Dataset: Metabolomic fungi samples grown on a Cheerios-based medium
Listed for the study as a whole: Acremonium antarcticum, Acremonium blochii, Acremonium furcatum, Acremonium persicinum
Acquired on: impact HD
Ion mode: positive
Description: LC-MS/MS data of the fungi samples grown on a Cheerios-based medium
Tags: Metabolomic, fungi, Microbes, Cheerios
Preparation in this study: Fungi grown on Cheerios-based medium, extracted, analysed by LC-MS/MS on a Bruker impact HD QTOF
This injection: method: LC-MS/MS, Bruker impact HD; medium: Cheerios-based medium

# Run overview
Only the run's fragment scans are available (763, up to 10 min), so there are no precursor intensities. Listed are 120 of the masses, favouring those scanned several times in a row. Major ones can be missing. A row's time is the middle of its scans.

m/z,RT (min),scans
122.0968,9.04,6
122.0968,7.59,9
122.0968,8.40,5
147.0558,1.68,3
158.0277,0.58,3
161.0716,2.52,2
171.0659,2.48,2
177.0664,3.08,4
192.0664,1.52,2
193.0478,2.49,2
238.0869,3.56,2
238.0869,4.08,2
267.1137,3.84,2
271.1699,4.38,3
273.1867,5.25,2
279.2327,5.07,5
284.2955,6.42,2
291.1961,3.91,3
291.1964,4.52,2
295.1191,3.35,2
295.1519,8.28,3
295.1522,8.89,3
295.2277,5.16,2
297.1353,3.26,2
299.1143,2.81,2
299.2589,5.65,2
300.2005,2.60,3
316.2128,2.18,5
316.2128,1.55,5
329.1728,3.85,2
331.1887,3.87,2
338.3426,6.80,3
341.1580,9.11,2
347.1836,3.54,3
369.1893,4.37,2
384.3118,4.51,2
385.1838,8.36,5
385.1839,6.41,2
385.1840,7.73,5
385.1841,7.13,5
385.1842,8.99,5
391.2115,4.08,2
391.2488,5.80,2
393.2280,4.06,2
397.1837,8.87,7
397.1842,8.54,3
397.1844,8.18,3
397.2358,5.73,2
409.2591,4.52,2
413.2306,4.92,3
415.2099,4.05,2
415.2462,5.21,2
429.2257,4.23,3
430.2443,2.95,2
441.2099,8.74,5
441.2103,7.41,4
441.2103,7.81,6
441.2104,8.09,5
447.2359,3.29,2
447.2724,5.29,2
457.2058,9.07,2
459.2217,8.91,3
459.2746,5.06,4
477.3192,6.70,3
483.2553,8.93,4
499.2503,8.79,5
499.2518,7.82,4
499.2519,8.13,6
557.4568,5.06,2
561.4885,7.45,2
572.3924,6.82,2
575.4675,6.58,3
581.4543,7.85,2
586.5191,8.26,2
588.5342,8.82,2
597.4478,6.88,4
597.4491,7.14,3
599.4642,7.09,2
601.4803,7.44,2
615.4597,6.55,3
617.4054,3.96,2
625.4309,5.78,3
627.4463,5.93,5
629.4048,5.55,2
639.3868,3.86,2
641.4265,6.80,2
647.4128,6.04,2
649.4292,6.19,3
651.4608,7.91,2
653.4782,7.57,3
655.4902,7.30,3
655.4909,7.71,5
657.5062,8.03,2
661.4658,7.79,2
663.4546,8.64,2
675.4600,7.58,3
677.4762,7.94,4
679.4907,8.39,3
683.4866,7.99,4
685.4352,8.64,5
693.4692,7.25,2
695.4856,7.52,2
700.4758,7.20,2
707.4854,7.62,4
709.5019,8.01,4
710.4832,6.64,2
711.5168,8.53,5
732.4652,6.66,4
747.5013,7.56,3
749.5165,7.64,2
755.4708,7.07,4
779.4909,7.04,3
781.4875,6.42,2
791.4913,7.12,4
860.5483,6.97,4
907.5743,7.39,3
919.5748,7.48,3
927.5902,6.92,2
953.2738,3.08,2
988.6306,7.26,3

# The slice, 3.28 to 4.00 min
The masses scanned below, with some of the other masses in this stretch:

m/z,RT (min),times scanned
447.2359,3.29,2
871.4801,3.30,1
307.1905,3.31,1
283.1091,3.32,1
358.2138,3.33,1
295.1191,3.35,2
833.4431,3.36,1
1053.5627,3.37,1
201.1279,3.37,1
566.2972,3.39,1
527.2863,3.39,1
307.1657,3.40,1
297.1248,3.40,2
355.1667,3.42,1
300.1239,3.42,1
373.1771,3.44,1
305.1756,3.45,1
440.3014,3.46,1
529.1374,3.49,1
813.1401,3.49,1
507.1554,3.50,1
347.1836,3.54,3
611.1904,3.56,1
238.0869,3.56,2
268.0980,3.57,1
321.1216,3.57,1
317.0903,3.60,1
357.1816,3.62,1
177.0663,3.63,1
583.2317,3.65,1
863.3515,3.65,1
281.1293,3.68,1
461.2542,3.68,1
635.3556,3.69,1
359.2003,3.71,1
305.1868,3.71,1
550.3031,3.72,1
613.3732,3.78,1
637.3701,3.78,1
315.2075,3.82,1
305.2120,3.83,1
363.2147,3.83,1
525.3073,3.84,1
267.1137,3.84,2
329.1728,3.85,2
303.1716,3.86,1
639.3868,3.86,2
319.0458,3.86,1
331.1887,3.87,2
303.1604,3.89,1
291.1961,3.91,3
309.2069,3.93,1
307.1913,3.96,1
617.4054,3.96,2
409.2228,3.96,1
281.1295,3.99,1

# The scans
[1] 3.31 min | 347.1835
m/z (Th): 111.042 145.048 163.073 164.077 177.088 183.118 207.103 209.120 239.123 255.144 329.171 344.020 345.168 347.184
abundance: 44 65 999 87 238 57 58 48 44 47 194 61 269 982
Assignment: No confident match or formula.

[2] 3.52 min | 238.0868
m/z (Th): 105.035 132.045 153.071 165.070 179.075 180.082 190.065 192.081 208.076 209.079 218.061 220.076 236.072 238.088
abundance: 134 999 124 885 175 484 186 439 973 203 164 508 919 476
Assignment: The ion is C15H12NO2+.
Fragment ions:
238.088 = C15H12NO2+ precursor
220.076 = C15H10NO+ (H2O lost)
208.076 = C14H10NO+ (CH2O lost)
192.081 = C14H10N+ (CH2O2 lost)
190.065 = C14H8N+ (CH4O2 lost)
180.082 = C13H10N+ (C2H2O2 lost)
179.075 = C13H9N+•
165.070 = C13H9+ (C2H3NO2 lost)
153.071 = C12H9+ (C3H3NO2 lost)
132.045 = C8H6NO+ (C7H6O lost)

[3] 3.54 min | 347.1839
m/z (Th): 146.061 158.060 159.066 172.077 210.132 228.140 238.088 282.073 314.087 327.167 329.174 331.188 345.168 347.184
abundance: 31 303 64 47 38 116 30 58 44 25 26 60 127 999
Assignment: No annotation.

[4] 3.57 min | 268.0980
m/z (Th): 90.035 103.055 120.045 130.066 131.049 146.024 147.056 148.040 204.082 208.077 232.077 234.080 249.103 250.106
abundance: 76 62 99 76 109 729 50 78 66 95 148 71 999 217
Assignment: Best ion formula, uncertain: C16H14NO3+. Much of the strong signal is not assigned to this ion.

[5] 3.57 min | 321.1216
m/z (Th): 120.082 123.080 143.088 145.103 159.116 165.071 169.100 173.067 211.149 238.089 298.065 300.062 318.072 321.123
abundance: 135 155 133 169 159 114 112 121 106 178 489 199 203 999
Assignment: Unknown.

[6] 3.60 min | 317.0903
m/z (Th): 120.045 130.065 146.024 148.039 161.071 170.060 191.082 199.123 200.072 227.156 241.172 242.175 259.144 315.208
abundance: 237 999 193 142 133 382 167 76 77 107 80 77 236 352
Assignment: Tentatively cyclopenin, CN1C(=O)c2ccccc2N=C(O)C12OC2c1ccccc1 (C17H14N2O3, [M+Na]+). Another ion of the same compound would help confirm this.
Fragment ions:
200.072 = C12H10NO2+ (C5H4NNaO lost)
191.082 = C10H11N2O2+ (C7H3NaO lost)
170.060 = C11H8NO+ (C6H6NNaO2 lost)
161.071 = C9H9N2O+ (C8H5NaO2 lost)
148.039 = C8H6NO2+ (C9H8NNaO lost)
130.065 = C9H8N+ (C8H6NNaO3 lost)
120.045 = C7H6NO+ (C10H8NNaO2 lost)

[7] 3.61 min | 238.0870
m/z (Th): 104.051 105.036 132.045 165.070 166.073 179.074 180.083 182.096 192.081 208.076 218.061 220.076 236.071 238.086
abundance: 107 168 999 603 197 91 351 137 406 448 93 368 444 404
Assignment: Likely formula C15H11NO2 ([M+H]+, ion C15H12NO2+).
Fragment ions:
238.086 = C15H12NO2+ precursor
220.076 = C15H10NO+ (H2O lost)
208.076 = C14H10NO+ (CH2O lost)
192.081 = C14H10N+ (CH2O2 lost)
165.070 = C13H9+ (C2H3NO2 lost)
132.045 = C8H6NO+ (C7H6O lost)
104.051 = C7H6N+ (C8H6O2 lost)

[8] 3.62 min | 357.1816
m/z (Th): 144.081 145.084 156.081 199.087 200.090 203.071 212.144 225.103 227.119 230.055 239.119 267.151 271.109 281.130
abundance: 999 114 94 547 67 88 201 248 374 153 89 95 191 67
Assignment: Tentative formulas, best first: C20H25N2O4+, score 0.64. Top candidate: [M+H]+ of C20H24N2O4. If C20H25N2O4+: assigned product ions: 281.130 C17H17N2O2+, 271.109 C15H15N2O3+, 267.151 C17H19N2O+, 239.119 C15H15N2O+, 227.119 C14H15N2O+, 225.103 C14H13N2O+, 212.144 C15H18N+, 203.071 C12H11O3+, 199.087 C12H11N2O+, 156.081 C11H10N+, 144.081 C10H10N+.

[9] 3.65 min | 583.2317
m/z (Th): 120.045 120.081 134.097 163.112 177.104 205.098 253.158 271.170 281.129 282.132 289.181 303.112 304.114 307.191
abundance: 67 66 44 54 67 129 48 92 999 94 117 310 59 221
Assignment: Likely cyclopeptine, CN1C(=O)c2ccccc2NC(=O)C1Cc1ccccc1 (C17H16N2O2, [2M+Na]+). Another ion of the same compound would help confirm this.
Fragment ions:
303.112 = C17H16N2NaO2+
289.181 = C18H25O3+
281.129 = C17H17N2O2+
271.170 = C18H23O2+
205.098 = C11H13N2O2+
177.104 = C10H13N2O+
163.112 = C11H15O+
134.097 = C9H12N+
120.081 = C8H10N+ phenylalanine immonium
120.045 = C7H6NO+

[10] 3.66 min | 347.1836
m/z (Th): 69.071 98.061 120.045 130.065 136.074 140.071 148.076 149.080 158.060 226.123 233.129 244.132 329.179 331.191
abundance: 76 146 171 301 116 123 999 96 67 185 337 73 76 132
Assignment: Small ions: 140.071 C7H10NO2+, 98.061 C5H8NO+.

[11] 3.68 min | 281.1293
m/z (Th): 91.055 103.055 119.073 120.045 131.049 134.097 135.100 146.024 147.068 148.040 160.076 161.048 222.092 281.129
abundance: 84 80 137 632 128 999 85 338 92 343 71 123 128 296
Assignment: Appears at about the same time as scan 9, and together they fit one molecule, C17H16N2O2, as [2M+Na]+ there and [M+H]+ here. Level 2: cyclopeptine | C17H16N2O2 | [M+H]+ | CN1C(=O)c2ccccc2NC(=O)C1Cc1ccccc1 Regioisomers cannot be ruled out by MS2. Class: Organoheterocyclic compounds > Benzodiazepines.
Fragment ions:
281.129 = C17H17N2O2+ precursor
222.092 = C15H12NO+ (C2H5NO lost)
161.048 = C9H7NO2+•
160.076 = C10H10NO+ (C7H7NO lost)
148.040 = C8H6NO2+ (C9H11N lost)
134.097 = C9H12N+ (C8H5NO2 lost)
131.049 = C9H7O+ (C8H10N2O lost)
120.045 = C7H6NO+ (C10H11NO lost)
119.073 = C8H9N+•
103.055 = C8H7+ (C9H10N2O2 lost)
91.055 = C7H7+ benzyl/tropylium

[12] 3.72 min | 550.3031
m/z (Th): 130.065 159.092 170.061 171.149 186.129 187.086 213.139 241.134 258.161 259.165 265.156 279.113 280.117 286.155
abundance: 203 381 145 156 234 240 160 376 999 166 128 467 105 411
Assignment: Tentatively Psegynamide A, CC(C)C(NC(=O)C(N)Cc1c[nH]c2ccccc12)C(=O)NC(C(=O)NC(Cc1ccccc1)C(=O)O)C(C)C or a related isomer (C30H39N5O5, [M+H]+). Likely class: Polypeptides.
Fragment ions:
286.155 = C16H20N3O2+
279.113 = C17H15N2O2+
265.156 = C14H21N2O3+
258.161 = C15H20N3O+
241.134 = C15H17N2O+
213.139 = C14H17N2+
187.086 = C11H11N2O+
186.129 = C13H16N+
171.149 = C9H19N2O+
170.061 = C11H8NO+
159.092 = C10H11N2+
130.065 = C9H8N+

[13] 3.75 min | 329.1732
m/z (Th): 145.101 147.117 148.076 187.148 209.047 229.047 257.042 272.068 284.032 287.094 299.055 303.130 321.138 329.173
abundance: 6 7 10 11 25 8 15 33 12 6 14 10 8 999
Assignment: The ion is C18H26NaO4+. Another ion of the same compound would help confirm this.

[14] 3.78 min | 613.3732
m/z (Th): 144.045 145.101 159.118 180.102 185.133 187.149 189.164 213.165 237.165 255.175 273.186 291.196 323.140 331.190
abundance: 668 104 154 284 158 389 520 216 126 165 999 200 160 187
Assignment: Small ions: 159.118 C12H15+, 145.101 C11H13+.

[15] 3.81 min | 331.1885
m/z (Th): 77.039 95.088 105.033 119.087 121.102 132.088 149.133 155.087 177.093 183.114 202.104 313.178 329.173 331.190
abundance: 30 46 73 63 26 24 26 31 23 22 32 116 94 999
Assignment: Likely formula C18H28O4 ([M+Na]+, ion C18H28NaO4+).
Fragment ions:
331.190 = C18H28NaO4+ precursor
313.178 = C18H26NaO3+ (H2O lost)
155.087 = C12H11+
149.133 = C11H17+ (C7H11NaO4 lost)
121.102 = C9H13+
119.087 = C9H11+
105.033 = C7H5O+
77.039 = C6H5+

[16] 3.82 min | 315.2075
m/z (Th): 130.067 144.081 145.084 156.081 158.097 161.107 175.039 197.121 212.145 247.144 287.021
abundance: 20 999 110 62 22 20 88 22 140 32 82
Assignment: Likely formula C19H26N2O2 ([M+H]+, ion C19H27N2O2+). Likely class: Indoles and derivatives.
Possible structures for C19H26N2O2 [M+H]+ (probability):
C=CC(C)(C)c1[nH]c2ccccc2c1CCNC(=O)CCCO (in silico) (0.14)
none of these (0.86)
Fragment ions:
212.145 = C15H18N+ (C4H9NO2 lost)
156.081 = C11H10N+ (C8H17NO2 lost)
144.081 = C10H10N+ (C9H17NO2 lost)

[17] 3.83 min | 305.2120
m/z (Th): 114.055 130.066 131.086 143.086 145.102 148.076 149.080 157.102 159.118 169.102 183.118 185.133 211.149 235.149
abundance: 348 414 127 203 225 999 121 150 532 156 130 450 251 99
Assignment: Best ion formula, uncertain: C19H29O3+. Much of the strong signal is not assigned to this ion.

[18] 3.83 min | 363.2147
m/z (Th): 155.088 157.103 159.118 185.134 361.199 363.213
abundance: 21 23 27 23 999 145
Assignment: Best ion formula, uncertain: C19H32NaO5+.

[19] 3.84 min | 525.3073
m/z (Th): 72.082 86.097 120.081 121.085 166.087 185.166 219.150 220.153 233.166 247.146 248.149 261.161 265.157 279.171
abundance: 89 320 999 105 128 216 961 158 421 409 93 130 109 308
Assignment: Likely formula C29H40N4O5 ([M+H]+, ion C29H41N4O5+).
Possible structures for C29H40N4O5 [M+H]+ (probability):
CC(C)CC(NC(=O)C(NC(=O)C(N)Cc1ccccc1)C(C)C)C(=O)NC(Cc1ccccc1)C(=O)O (in silico) (0.18)
CCC(C)C(NC(=O)C(NC(=O)C(N)Cc1ccccc1)C(C)C)C(=O)NC(Cc1ccccc1)C(=O)O (in silico) (0.05)
none of these (0.77)
Fragment ions:
279.171 = C15H23N2O3+
265.157 = C14H21N2O3+
261.161 = C15H21N2O2+
247.146 = C14H19N2O2+
233.166 = C14H21N2O+
219.150 = C13H19N2O+
185.166 = C10H21N2O+
166.087 = C9H12NO2+
120.081 = C8H10N+
86.097 = C5H12N+
72.082 = C4H10N+

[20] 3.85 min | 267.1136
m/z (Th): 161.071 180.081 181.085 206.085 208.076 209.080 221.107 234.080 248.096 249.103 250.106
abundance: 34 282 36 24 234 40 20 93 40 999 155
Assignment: Likely formula C16H14N2O2 ([M+H]+, ion C16H15N2O2+).
Fragment ions:
249.103 = C16H13N2O+ (H2O lost)
208.076 = C14H10NO+ (C2H5NO lost)
180.081 = C13H10N+ (C3H5NO2 lost)

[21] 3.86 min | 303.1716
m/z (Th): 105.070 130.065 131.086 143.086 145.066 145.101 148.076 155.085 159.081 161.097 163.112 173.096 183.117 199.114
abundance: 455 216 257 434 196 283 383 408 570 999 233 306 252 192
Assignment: Tentative formulas, best first: C17H23N2O3+, score 0.25. Small ions: 163.112 C11H15O+, 145.101 C11H13+, 143.086 C11H11+, 131.086 C10H11+, 105.070 C8H9+.

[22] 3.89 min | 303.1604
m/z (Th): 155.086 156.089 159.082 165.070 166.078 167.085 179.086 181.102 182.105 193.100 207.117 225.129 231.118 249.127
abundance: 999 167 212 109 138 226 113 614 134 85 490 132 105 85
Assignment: The ion is C18H23O4+.
Fragment ions:
231.118 = C18H15+
225.129 = C16H17O+ (C2H6O3 lost)
207.117 = C16H15+
181.102 = C14H13+ (C4H10O4 lost)
167.085 = C13H11+ (C5H12O4 lost)
166.078 = C13H10+•
165.070 = C13H9+
159.082 = C11H11O+ (C7H12O3 lost)
155.086 = C12H11+ (C6H12O4 lost)

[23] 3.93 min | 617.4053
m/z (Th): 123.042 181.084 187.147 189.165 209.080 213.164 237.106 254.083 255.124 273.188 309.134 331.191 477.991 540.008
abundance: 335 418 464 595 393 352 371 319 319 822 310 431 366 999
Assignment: Unassigned.

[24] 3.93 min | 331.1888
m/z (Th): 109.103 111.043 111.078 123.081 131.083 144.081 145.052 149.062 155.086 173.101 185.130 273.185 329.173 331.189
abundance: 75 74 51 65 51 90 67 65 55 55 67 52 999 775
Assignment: Best ion formula, uncertain: C18H28NaO4+.

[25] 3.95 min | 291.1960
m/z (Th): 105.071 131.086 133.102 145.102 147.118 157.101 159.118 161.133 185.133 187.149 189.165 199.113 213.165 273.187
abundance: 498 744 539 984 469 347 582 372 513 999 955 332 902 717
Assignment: The ion is C18H27O3+.
Fragment ions:
273.187 = C18H25O2+ (H2O lost)
213.165 = C16H21+ (C2H6O3 lost)
189.165 = C14H21+ (C4H6O3 lost)
187.149 = C14H19+ (C4H8O3 lost)
185.133 = C14H17+ (C4H10O3 lost)
161.133 = C12H17+ (C6H10O3 lost)
159.118 = C12H15+ (C6H12O3 lost)
157.101 = C12H13+ (C6H14O3 lost)
147.118 = C11H15+ (C7H12O3 lost)
145.102 = C11H13+ (C7H14O3 lost)
133.102 = C10H13+ (C8H14O3 lost)
131.086 = C10H11+ (C8H16O3 lost)
105.071 = C8H9+ (C10H18O3 lost)

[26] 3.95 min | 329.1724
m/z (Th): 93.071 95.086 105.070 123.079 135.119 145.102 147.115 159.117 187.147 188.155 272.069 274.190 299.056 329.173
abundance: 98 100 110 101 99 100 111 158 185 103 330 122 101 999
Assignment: Best ion formula, uncertain: C18H26NaO4+. Another ion of the same compound would help confirm this.

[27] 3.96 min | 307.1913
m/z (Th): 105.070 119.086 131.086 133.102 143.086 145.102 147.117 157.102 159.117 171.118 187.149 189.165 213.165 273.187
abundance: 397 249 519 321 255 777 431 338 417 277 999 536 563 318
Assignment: The ion is C18H27O4+.
Fragment ions:
213.165 = C16H21+ (C2H6O4 lost)
189.165 = C14H21+ (C4H6O4 lost)
187.149 = C14H19+ (C4H8O4 lost)
171.118 = C13H15+ (C5H12O4 lost)
159.117 = C12H15+ (C6H12O4 lost)
157.102 = C12H13+ (C6H14O4 lost)
147.117 = C11H15+ (C7H12O4 lost)
145.102 = C11H13+ (C7H14O4 lost)
143.086 = C11H11+ (C7H16O4 lost)
133.102 = C10H13+ (C8H14O4 lost)
131.086 = C10H11+ (C8H16O4 lost)
119.086 = C9H11+ (C9H16O4 lost)
105.070 = C8H9+

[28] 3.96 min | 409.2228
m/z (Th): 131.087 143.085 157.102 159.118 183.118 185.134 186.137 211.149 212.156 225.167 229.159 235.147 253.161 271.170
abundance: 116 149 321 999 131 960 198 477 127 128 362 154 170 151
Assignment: Best ion formula, uncertain: C22H33O7+.
Fragment ions:
271.170 = C18H23O2+ (C4H10O5 lost)
229.159 = C16H21O+ (C6H12O6 lost)
212.156 = C16H20+•
211.149 = C16H19+ (C6H14O7 lost)
185.134 = C14H17+
183.118 = C14H15+
159.118 = C12H15+
157.102 = C12H13+

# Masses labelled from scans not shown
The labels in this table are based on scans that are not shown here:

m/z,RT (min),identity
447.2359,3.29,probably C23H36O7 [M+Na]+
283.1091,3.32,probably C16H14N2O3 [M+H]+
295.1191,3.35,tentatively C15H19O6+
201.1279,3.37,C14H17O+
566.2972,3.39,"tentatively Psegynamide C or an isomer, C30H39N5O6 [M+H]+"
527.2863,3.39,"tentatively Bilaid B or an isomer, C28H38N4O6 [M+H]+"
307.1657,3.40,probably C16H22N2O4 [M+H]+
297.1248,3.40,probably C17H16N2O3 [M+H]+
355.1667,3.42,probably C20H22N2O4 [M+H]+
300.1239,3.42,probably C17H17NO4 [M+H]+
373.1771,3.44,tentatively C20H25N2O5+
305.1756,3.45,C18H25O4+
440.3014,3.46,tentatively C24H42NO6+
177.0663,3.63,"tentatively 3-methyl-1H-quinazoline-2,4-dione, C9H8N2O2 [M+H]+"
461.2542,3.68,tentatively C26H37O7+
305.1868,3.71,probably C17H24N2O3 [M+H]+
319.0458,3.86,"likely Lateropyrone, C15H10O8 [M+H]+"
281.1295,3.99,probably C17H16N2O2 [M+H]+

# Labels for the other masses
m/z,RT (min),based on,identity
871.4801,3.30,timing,probably [2M+Na]+ of the molecule that gives 447.2359 (C23H36O7)
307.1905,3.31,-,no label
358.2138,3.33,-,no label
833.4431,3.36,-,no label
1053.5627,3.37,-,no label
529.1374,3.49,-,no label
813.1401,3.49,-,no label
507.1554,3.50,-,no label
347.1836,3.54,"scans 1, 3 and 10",no label
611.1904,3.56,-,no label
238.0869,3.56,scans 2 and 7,probably C15H11NO2 [M+H]+
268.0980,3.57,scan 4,tentatively C16H14NO3+ (the spectrum may be mixed)
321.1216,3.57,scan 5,no label
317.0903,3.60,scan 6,"tentatively cyclopenin, C17H14N2O3 [M+Na]+"
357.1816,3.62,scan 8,no label
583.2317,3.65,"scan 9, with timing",probably [2M+Na]+ of the molecule that gives 281.1293 (putatively cyclopeptine)
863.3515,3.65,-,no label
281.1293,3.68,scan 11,"putatively cyclopeptine, C17H16N2O2 [M+H]+"
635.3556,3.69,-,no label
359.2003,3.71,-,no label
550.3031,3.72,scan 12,"tentatively Psegynamide A or an isomer, C30H39N5O5 [M+H]+"
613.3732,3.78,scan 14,no label
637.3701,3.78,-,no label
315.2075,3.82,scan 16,probably C19H26N2O2 [M+H]+
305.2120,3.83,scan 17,tentatively C19H29O3+ (the spectrum may be mixed)
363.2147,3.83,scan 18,tentatively C19H32NaO5+
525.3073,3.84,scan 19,probably C29H40N4O5 [M+H]+
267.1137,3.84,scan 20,probably C16H14N2O2 [M+H]+
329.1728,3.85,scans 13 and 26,probably C18H26NaO4+
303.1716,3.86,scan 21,no label
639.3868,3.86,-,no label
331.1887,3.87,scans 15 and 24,probably C18H28O4 [M+Na]+
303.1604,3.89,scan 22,C18H23O4+
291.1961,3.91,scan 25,C18H27O3+
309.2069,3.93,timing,probably [M+H]+ of the molecule that gives 331.1887 (C18H28O4)
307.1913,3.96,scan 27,C18H27O4+
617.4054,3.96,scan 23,no label
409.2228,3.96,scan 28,tentatively C22H33O7+

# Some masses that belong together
- At 3.29 min, 2 masses probably come from one molecule, C23H36O7: 447.2359 [M+Na]+ and 871.4801 [2M+Na]+.
- At 3.68 min, 2 masses probably come from one molecule, putatively cyclopeptine (C17H16N2O2): 281.1293 [M+H]+ and 583.2317 [2M+Na]+.
- At 3.87 min, 2 masses probably come from one molecule, C18H28O4: 331.1887 [M+Na]+ and 309.2069 [M+H]+.